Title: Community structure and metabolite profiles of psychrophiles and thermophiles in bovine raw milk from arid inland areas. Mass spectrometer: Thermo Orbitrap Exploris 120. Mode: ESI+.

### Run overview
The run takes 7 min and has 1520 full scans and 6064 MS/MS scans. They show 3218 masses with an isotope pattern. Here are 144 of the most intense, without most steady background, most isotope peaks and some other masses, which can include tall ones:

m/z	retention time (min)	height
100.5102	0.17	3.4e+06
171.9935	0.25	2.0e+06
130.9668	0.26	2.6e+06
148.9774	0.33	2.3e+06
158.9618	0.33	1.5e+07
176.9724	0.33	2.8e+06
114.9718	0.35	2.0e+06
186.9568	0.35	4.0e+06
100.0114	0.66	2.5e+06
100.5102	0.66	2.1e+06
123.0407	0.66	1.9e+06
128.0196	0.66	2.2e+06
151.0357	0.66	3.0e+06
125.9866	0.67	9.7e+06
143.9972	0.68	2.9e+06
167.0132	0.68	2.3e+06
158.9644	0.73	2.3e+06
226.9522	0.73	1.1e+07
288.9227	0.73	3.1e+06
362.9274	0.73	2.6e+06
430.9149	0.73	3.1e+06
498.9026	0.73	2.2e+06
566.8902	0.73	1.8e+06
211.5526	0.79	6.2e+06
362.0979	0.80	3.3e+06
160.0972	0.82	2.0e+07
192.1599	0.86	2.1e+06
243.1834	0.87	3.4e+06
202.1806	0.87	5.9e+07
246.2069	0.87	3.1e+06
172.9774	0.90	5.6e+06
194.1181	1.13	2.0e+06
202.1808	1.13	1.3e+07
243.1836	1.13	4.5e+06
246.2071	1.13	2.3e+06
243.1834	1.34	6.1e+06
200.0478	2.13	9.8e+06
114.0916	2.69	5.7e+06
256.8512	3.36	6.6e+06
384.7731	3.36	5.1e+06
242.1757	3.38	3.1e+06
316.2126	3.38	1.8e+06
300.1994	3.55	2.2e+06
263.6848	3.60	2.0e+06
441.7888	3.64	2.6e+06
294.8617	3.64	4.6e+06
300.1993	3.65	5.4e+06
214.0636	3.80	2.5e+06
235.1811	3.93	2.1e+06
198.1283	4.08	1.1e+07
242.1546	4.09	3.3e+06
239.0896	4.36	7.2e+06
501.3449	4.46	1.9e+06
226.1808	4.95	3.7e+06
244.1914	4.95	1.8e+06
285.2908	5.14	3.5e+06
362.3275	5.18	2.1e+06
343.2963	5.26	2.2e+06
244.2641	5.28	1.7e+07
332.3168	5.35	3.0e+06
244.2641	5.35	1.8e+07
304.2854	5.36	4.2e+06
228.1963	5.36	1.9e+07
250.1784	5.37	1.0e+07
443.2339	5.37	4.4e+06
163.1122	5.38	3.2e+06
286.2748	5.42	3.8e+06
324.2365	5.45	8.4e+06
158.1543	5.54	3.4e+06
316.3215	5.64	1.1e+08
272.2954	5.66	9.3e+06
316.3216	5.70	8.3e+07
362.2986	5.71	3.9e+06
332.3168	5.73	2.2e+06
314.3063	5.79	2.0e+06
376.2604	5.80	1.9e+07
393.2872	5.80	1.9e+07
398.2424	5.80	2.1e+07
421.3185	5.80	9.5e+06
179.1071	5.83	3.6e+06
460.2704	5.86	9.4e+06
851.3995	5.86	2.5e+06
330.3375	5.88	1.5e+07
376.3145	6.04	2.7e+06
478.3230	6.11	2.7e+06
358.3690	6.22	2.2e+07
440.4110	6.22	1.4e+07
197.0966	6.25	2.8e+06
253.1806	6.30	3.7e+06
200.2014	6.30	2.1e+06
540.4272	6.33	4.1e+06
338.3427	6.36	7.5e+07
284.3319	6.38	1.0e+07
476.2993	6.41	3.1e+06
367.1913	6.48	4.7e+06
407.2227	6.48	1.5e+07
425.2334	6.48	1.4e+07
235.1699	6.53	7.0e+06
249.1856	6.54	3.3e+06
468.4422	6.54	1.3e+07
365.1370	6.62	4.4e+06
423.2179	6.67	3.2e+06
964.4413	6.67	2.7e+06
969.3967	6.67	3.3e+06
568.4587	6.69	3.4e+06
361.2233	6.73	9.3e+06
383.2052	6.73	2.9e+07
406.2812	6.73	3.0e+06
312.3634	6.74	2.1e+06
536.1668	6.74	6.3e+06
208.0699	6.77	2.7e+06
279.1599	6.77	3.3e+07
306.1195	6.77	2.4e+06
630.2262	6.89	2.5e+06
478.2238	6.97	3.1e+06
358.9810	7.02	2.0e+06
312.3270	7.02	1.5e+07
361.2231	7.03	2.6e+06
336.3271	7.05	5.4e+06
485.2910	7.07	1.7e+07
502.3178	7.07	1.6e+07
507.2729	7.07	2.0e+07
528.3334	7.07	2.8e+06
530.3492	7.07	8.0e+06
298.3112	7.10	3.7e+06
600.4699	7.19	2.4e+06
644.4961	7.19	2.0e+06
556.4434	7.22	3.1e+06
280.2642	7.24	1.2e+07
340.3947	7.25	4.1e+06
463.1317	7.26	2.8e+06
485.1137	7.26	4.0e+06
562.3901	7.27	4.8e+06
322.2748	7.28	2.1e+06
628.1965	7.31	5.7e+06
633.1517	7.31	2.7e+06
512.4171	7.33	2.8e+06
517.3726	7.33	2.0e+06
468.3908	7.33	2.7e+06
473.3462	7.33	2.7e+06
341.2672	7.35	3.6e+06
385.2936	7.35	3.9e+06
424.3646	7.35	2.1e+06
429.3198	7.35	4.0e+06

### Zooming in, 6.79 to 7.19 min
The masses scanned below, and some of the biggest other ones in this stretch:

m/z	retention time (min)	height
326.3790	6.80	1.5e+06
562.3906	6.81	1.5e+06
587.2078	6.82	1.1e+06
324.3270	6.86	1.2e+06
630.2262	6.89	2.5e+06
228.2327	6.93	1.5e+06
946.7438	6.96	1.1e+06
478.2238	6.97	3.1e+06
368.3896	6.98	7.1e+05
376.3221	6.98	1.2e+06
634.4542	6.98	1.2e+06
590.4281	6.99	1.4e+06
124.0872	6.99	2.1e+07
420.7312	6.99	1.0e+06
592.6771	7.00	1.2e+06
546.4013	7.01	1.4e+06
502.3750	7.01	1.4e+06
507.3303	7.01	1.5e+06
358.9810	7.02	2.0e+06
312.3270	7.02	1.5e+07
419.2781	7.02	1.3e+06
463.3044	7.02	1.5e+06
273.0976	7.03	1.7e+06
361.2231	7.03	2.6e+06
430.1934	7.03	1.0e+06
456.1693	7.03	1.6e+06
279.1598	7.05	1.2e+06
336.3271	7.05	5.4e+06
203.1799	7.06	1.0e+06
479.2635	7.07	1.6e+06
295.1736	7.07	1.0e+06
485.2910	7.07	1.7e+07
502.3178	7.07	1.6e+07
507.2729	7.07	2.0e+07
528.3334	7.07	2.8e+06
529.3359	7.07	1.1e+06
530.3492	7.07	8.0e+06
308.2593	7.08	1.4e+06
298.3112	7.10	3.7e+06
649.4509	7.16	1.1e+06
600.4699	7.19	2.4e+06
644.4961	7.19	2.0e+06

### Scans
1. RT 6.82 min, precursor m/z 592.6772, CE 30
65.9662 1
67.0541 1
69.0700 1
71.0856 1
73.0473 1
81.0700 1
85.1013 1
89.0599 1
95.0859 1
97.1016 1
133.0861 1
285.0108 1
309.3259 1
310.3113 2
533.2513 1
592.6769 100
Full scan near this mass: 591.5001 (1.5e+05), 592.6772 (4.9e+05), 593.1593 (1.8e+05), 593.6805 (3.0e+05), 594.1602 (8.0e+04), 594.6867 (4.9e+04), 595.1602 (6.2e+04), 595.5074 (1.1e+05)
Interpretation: Reads as siloxane background ion. A better scan would help confirm this. Estimated probability 0.93.

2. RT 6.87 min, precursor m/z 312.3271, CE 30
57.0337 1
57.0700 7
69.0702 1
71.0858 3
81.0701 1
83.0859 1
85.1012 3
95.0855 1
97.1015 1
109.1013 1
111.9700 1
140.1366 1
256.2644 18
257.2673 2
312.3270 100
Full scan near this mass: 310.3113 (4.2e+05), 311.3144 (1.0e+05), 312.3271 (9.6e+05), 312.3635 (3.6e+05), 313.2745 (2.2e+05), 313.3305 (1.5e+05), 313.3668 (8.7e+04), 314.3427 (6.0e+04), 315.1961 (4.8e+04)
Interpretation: Ion C20H42NO+, likely [M+H]+ of C20H41NO; structure open. Estimated probability 0.97. Likely class: Fatty Acyls.
Peaks:
- 57.0700 C4H9+
- 69.0702 C5H9+
- 71.0858 C5H11+
- 81.0701 C6H9+
- 83.0859 C6H11+
- 85.1012 C6H13+
- 95.0855 C7H11+
- 97.1015 C7H13+
- 109.1013 C8H13+
- 256.2644 C16H34NO+
- 312.3270 C20H42NO+ (precursor)

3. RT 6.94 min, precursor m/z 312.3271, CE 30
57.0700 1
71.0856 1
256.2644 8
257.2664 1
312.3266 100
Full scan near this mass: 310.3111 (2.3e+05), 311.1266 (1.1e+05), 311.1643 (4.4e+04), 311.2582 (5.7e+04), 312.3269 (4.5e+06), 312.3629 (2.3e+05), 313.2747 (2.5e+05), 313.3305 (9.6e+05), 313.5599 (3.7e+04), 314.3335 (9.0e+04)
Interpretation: Ion C20H42NO+, likely [M+H]+ of C20H41NO; structure open. Estimated probability 0.97. Likely class: Fatty Acyls.
Peaks:
- 57.0700 C4H9+
- 71.0856 C5H11+
- 256.2644 C16H34NO+
- 312.3266 C20H42NO+ (precursor)

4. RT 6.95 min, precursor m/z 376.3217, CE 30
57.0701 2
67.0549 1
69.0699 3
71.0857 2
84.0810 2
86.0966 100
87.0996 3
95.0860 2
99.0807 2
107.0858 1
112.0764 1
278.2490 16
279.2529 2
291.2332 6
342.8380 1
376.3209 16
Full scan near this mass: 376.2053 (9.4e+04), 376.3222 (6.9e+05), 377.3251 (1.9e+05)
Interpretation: Ion C24H42NO2+, likely [M+H]+ of C24H41NO2; structure open. Estimated probability 0.85.
Peaks:
- 86.0966 C5H12N+
- 278.2490 C18H32NO+
- 291.2332 C19H31O2+
- 376.3209 C24H42NO2+ (precursor)

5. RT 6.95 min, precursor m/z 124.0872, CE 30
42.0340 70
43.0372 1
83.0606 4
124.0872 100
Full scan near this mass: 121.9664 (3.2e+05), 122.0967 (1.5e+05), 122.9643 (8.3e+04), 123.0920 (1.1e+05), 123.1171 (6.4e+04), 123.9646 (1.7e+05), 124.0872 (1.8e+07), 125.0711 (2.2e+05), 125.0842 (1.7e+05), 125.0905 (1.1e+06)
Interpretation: Ion C6H10N3+, likely [M+H]+ of C6H9N3; structure open. Estimated probability 0.92.
Peaks:
- 42.0340 C2H4N+
- 83.0606 C4H7N2+
- 124.0872 C6H10N3+ (precursor)
Chance of each structure for C6H9N3 [M+H]+:
- 2,4,6-trimethyl-1,3,5-triazine, Cc1nc(C)nc(C)n1: 0.43
- 3,3'-Iminobispropanenitrile, N#CCCNCCC#N: 0.10
- 2,5-dimethylpyrimidin-4-amine, Cc1ncc(C)c(N)n1: 0.03
- none of these: 0.44

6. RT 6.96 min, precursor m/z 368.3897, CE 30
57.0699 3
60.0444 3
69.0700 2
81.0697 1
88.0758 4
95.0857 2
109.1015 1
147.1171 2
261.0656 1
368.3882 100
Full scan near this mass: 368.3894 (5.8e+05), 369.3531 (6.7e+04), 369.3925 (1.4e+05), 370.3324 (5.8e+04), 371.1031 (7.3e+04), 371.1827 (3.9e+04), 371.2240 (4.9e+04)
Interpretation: Tentative composition C24H50NO+. Estimated probability 0.58.
Peaks:
- 57.0699 C4H9+
- 60.0444 C2H6NO+
- 69.0700 C5H9+
- 81.0697 C6H9+
- 88.0758 C4H10NO+
- 95.0857 C7H11+
- 109.1015 C8H13+
- 368.3882 C24H50NO+ (precursor)
Chance of each structure for C24H49NO [M+H]+:
- tetracosanamide, CCCCCCCCCCCCCCCCCCCCCCCC(N)=O: 0.27
- none of these: 0.73

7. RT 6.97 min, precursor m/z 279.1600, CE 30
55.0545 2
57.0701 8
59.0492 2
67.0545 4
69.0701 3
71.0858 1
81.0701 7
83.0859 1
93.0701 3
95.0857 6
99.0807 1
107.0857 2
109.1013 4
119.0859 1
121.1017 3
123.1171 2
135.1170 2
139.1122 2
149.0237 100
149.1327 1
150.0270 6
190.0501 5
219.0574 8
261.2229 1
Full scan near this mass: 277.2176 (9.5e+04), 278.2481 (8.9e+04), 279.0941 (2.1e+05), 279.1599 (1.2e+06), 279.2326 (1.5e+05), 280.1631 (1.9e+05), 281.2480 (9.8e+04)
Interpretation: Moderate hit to Dibutyl phthalate, CCCCOC(=O)c1ccccc1C(=O)OCCCC; C16H22O4 as [M+H]+. The formula is firmer than the structure. Alternative with the same formula: Diisobutyl phthalate (CC(C)COC(=O)c1ccccc1C(=O)OCC(C)C). Belongs to Benzene and substituted derivatives.
Peaks:
- 55.0545 C4H7+
- 57.0701 C4H9+
- 67.0545 C5H7+
- 69.0701 C5H9+
- 81.0701 C6H9+
- 95.0857 C7H11+
- 109.1013 C8H13+
- 119.0859 C9H11+
- 121.1017 C9H13+
- 123.1171 C9H15+
- 135.1170 C10H15+
- 149.0237 C8H5O3+

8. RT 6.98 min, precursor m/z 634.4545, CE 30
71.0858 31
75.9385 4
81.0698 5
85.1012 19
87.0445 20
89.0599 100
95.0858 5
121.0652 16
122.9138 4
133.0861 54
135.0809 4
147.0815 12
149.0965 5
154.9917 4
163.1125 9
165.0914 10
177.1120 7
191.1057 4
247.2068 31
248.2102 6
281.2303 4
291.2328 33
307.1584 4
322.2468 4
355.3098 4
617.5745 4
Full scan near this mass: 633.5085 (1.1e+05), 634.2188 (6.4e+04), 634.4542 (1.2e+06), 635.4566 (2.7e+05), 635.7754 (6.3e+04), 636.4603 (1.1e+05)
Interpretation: Level 3: C33H60O10 | [M+NH4]+ | Nonoxynol-9 or isomer | CCCCCCCCCc1ccc(OCCOCCOCCOCCOCCOCCOCCOCCOCCO)cc1. Belongs to Phenol ethers.
Peaks:
- 71.0858 C5H11+
- 85.1012 C6H13+
- 87.0445 C4H7O2+
- 89.0599 C4H9O2+
- 121.0652 C8H9O+
- 133.0861 C6H13O3+
- 135.0809 C9H11O+
- 147.0815 C10H11O+
- 149.0965 C10H13O+
- 163.1125 C11H15O+
- 165.0914 C10H13O2+
- 177.1120 C8H17O4+
- 247.2068 C17H27O+
- 291.2328 C19H31O2+

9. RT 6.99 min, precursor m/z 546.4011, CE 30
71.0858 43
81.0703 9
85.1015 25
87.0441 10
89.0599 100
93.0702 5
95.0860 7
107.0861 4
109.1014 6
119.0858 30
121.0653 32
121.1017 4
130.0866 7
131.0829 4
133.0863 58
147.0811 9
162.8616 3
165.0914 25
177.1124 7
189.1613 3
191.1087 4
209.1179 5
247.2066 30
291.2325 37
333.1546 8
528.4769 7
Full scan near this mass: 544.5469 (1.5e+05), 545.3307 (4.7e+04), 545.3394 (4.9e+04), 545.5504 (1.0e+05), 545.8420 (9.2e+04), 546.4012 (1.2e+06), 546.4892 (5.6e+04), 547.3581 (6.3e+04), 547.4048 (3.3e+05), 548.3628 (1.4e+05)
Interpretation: Ion C29H56NO8+, likely [M+NH4]+ of C29H52O8; structure open. Estimated probability 0.96. Likely class: Phenol ethers.
Peaks:
- 71.0858 C5H11+
- 81.0703 C6H9+
- 85.1015 C6H13+
- 87.0441 C4H7O2+
- 93.0702 C7H9+
- 95.0860 C7H11+
- 109.1014 C8H13+
- 119.0858 C9H11+
- 121.0653 C8H9O+
- 121.1017 C9H13+
- 147.0811 C10H11O+
- 165.0914 C10H13O2+
- 209.1179 C12H17O3+
- 247.2066 C17H27O+
- 291.2325 C19H31O2+
- 333.1546 C15H25O8+
Chance of each structure for C29H52O8 [M+NH4]+:
- CCCCCCCCCc1ccc(OCCOCCOCCOCCOCCOCCOCCO)cc1: 0.49
- CCCCCCC(C)(C)c1ccc(OCCOCCOCCOCCOCCOCCOCCO)cc1: 0.06
- CCC(C)CCC(CC)c1ccc(OCCOCCOCCOCCOCCOCCOCCO)cc1: 0.05
- CC(C)CCCCCCc1ccc(OCCOCCOCCOCCOCCOCCOCCO)cc1: 0.03
- none of these: 0.37

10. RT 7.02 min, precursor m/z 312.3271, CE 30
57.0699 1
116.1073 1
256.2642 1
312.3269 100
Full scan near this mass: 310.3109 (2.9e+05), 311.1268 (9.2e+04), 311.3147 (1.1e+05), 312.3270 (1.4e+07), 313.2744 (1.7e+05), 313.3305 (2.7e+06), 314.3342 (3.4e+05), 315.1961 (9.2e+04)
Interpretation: The ion is C20H42NO+. Estimated probability 0.99.
Peaks:
- 57.0699 C4H9+
- 116.1073 C6H14NO+
- 256.2642 C16H34NO+
- 312.3269 C20H42NO+ (precursor)

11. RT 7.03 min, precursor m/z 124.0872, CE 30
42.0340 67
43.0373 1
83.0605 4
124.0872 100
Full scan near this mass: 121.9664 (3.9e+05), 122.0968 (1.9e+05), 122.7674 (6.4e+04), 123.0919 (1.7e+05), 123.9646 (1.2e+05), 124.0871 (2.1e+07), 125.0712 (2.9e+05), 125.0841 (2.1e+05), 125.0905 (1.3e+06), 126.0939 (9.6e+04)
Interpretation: Ion C6H10N3+, likely [M+H]+ of C6H9N3; structure open. Estimated probability 0.92.
Peaks:
- 42.0340 C2H4N+
- 83.0605 C4H7N2+
- 124.0872 C6H10N3+ (precursor)
Chance of each structure for C6H9N3 [M+H]+:
- 2,4,6-trimethyl-1,3,5-triazine, Cc1nc(C)nc(C)n1: 0.43
- 3,3'-Iminobispropanenitrile, N#CCCNCCC#N: 0.10
- 2,5-dimethylpyrimidin-4-amine, Cc1ncc(C)c(N)n1: 0.03
- none of these: 0.44

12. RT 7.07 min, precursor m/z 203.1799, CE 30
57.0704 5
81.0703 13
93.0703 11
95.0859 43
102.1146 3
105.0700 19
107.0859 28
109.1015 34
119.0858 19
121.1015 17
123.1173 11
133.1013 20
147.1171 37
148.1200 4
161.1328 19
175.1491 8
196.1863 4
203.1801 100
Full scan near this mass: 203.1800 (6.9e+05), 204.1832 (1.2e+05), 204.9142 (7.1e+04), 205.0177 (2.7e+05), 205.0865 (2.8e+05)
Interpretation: The ion is C15H23+. Estimated probability 1.00.
Peaks:
- 57.0704 C4H9+
- 81.0703 C6H9+
- 93.0703 C7H9+
- 95.0859 C7H11+
- 105.0700 C8H9+
- 107.0859 C8H11+
- 109.1015 C8H13+
- 119.0858 C9H11+
- 121.1015 C9H13+
- 123.1173 C9H15+
- 133.1013 C10H13+
- 147.1171 C11H15+
- 161.1328 C12H17+
- 175.1491 C13H19+
- 203.1801 C15H23+ (precursor)

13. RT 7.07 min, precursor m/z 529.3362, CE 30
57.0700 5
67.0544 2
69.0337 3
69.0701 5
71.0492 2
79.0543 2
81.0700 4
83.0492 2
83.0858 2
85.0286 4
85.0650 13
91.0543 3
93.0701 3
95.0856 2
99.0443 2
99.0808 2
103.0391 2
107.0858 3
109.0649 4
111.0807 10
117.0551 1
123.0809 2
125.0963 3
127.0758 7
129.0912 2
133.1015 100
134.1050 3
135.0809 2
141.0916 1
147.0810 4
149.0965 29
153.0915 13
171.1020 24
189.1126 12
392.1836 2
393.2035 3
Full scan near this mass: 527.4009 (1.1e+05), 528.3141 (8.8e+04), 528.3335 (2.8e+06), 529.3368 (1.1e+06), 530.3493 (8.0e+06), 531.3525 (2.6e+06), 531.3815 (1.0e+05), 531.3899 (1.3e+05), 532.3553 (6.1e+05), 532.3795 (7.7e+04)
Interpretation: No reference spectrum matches. Candidate ion formulas, none certain: C32H49O4S+ 0.32; C26H50NaO9+ 0.10. Low-mass fragments fit 171.1020 C9H15O3+, 153.0915 C9H13O2+, 149.0965 C10H13O+, 133.1015 C10H13+, 127.0758 C7H11O2+, 111.0807 C7H11O+, 85.0650 C5H9O+, 69.0701 C5H9+, 57.0700 C4H9+.

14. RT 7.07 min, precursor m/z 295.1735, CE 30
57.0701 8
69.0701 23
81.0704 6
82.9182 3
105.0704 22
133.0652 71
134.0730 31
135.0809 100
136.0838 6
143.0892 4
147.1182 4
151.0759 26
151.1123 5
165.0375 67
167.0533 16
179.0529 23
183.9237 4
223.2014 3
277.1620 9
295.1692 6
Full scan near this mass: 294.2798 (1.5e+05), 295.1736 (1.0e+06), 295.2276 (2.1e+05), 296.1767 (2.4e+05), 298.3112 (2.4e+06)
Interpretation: Tentative composition C17H27O2S+. Estimated probability 0.79.
Peaks:
- 57.0701 C4H9+
- 69.0701 C5H9+
- 81.0704 C6H9+
- 105.0704 C8H9+
- 133.0652 C9H9O+
- 134.0730 C9H10O+•
- 135.0809 C9H11O+
- 143.0892 C8H15S+
- 147.1182 C11H15+
- 151.0759 C9H11O2+
- 151.1123 C10H15O+
- 165.0375 C9H9OS+
- 167.0533 C9H11OS+
- 179.0529 C10H11OS+
- 277.1620 C17H25OS+

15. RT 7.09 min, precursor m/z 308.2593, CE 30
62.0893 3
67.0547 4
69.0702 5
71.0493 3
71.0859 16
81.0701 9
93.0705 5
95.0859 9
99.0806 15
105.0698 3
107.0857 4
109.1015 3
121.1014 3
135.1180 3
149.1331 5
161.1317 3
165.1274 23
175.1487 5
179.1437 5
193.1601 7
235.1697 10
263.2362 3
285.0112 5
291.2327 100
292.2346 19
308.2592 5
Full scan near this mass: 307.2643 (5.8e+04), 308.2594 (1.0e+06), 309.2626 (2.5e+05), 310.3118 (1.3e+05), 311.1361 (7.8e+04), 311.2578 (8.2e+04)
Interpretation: The ion is C19H34NO2+. Estimated probability 0.97.
Peaks:
- 67.0547 C5H7+
- 69.0702 C5H9+
- 71.0859 C5H11+
- 81.0701 C6H9+
- 93.0705 C7H9+
- 95.0859 C7H11+
- 99.0806 C6H11O+
- 107.0857 C8H11+
- 149.1331 C11H17+
- 165.1274 C11H17O+
- 175.1487 C13H19+
- 179.1437 C12H19O+
- 193.1601 C13H21O+
- 235.1697 C15H23O2+
- 291.2327 C19H31O2+
- 308.2592 C19H34NO2+ (precursor)

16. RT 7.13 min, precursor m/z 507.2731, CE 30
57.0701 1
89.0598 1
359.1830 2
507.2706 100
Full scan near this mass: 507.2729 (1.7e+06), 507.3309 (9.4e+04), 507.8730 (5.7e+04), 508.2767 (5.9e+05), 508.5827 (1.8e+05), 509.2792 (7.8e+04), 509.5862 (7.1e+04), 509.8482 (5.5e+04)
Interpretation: Likely CCCc1ccc(C2OC(C(O)CO)C3OC(c4ccc(CCC)cc4)OC(CCC)C3O2)cc1 or a close isomer (C29H40O6, [M+Na]+). Another ion of the same compound would help confirm this. Estimated probability 0.84.
Peaks:
- 57.0701 C4H9+
- 359.1830 C19H28NaO5+
- 507.2706 C29H40NaO6+ (precursor)

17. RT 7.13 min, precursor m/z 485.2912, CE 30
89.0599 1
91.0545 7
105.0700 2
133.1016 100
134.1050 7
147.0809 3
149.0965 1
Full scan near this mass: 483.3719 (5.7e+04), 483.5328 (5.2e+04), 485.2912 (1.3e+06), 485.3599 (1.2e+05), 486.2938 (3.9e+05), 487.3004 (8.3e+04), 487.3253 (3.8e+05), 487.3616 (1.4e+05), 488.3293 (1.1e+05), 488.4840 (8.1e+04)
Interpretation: Comes out with scan 16, and the two masses fit one molecule, C29H40O6, as [M+Na]+ there and [M+H]+ here. Level 3: C29H40O6 | [M+H]+ | CCCc1ccc(C2OC(C(O)CO)C3OC(c4ccc(CCC)cc4)OC(CCC)C3O2)cc1 or isomer. Class: Benzenoids / Benzene and substituted derivatives.
Peaks:
- 91.0545 C7H7+
- 105.0700 C8H9+
- 133.1016 C10H13+
- 147.0809 C10H11O+
- 149.0965 C10H13O+

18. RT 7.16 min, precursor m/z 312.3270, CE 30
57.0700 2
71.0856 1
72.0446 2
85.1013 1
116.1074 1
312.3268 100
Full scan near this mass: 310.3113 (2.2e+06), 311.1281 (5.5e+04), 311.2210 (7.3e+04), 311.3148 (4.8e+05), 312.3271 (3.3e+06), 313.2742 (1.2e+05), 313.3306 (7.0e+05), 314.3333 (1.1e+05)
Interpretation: Ion C20H42NO+, likely [M+H]+ of C20H41NO; structure open. Estimated probability 0.99. Likely class: Fatty Acyls.
Peaks:
- 57.0700 C4H9+
- 71.0856 C5H11+
- 72.0446 C3H6NO+
- 85.1013 C6H13+
- 116.1074 C6H14NO+
- 312.3268 C20H42NO+ (precursor)
Chance of each structure for C20H41NO [M+H]+:
- N,N-dimethyloctadecanamide, CCCCCCCCCCCCCCCCCC(=O)N(C)C: 0.48
- none of these: 0.52

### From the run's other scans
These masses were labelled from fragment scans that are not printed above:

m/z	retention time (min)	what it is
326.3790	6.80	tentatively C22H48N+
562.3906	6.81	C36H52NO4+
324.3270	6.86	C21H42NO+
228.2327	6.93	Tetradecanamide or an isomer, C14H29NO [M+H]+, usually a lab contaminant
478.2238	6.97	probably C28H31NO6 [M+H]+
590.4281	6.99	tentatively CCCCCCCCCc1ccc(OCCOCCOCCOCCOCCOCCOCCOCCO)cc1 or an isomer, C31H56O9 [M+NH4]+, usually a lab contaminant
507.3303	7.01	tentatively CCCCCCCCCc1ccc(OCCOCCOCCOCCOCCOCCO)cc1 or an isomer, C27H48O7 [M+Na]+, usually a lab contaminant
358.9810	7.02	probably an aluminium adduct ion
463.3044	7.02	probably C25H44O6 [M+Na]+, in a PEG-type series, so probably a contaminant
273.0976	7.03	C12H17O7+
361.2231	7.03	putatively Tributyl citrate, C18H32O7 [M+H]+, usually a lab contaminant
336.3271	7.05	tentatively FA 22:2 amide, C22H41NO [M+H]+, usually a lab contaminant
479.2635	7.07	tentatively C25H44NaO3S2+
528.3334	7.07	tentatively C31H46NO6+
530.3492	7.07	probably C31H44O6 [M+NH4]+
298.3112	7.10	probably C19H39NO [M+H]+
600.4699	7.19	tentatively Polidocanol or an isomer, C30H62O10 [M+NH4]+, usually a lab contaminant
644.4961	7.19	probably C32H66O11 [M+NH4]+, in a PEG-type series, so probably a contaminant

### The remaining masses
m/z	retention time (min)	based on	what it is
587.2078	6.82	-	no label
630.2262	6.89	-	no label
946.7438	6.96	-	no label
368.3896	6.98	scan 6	tentatively C24H50NO+
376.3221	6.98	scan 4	probably C24H41NO2 [M+H]+
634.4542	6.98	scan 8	tentatively Nonoxynol-9 or an isomer, C33H60O10 [M+NH4]+, usually a lab contaminant
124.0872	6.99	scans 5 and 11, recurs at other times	probably C6H9N3 [M+H]+ (perhaps background, or a peak's tail)
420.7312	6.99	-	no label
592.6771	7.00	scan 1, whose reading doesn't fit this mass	no label
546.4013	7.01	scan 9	probably C29H52O8 [M+NH4]+, in a PEG-type series, so probably a contaminant
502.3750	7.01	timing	probably [M+NH4]+ of the molecule that gives 507.3303 (tentatively CCCCCCCCCc1ccc(OCCOCCOCCOCCOCCOCCO)cc1 or an isomer), usually a lab contaminant
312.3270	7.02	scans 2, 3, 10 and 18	probably C20H41NO [M+H]+
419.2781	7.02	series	probably a PEG-type polymer or detergent, in a series 44.026 Da apart in neutral mass
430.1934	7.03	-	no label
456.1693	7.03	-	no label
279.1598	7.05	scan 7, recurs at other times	tentatively Dibutyl phthalate or an isomer, C16H22O4 [M+H]+, usually a lab contaminant (perhaps background, or a peak's tail)
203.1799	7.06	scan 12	C15H23+
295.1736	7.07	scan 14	tentatively C17H27O2S+
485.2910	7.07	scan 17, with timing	probably [M+H]+ of the molecule that gives 507.2729 (C29H40O6)
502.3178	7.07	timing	probably [M+NH4]+ of the molecule that gives 507.2729 (C29H40O6)
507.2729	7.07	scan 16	likely CCCc1ccc(C2OC(C(O)CO)C3OC(c4ccc(CCC)cc4)OC(CCC)C3O2)cc1 or an isomer, C29H40O6 [M+Na]+
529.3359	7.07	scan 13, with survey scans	probably an isotope peak of 528.3334
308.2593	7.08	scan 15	C19H34NO2+
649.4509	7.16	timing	probably [M+Na]+ of the molecule that gives 644.4961 (C32H66O11), in a PEG-type series, so probably a contaminant

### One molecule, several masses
- At 7.01 min, 2 masses probably come from one molecule, tentatively CCCCCCCCCc1ccc(OCCOCCOCCOCCOCCOCCO)cc1 or an isomer (C27H48O7), usually a lab contaminant: 507.3303 [M+Na]+ and 502.3750 [M+NH4]+.
- At 7.07 min, 3 masses probably come from one molecule, likely CCCc1ccc(C2OC(C(O)CO)C3OC(c4ccc(CCC)cc4)OC(CCC)C3O2)cc1 or an isomer (C29H40O6): 507.2729 [M+Na]+, 485.2910 [M+H]+ and 502.3178 [M+NH4]+.
- At 7.19 min, 2 masses probably come from one molecule, C32H66O11, in a PEG-type series, so probably a contaminant: 644.4961 [M+NH4]+ and 649.4509 [M+Na]+.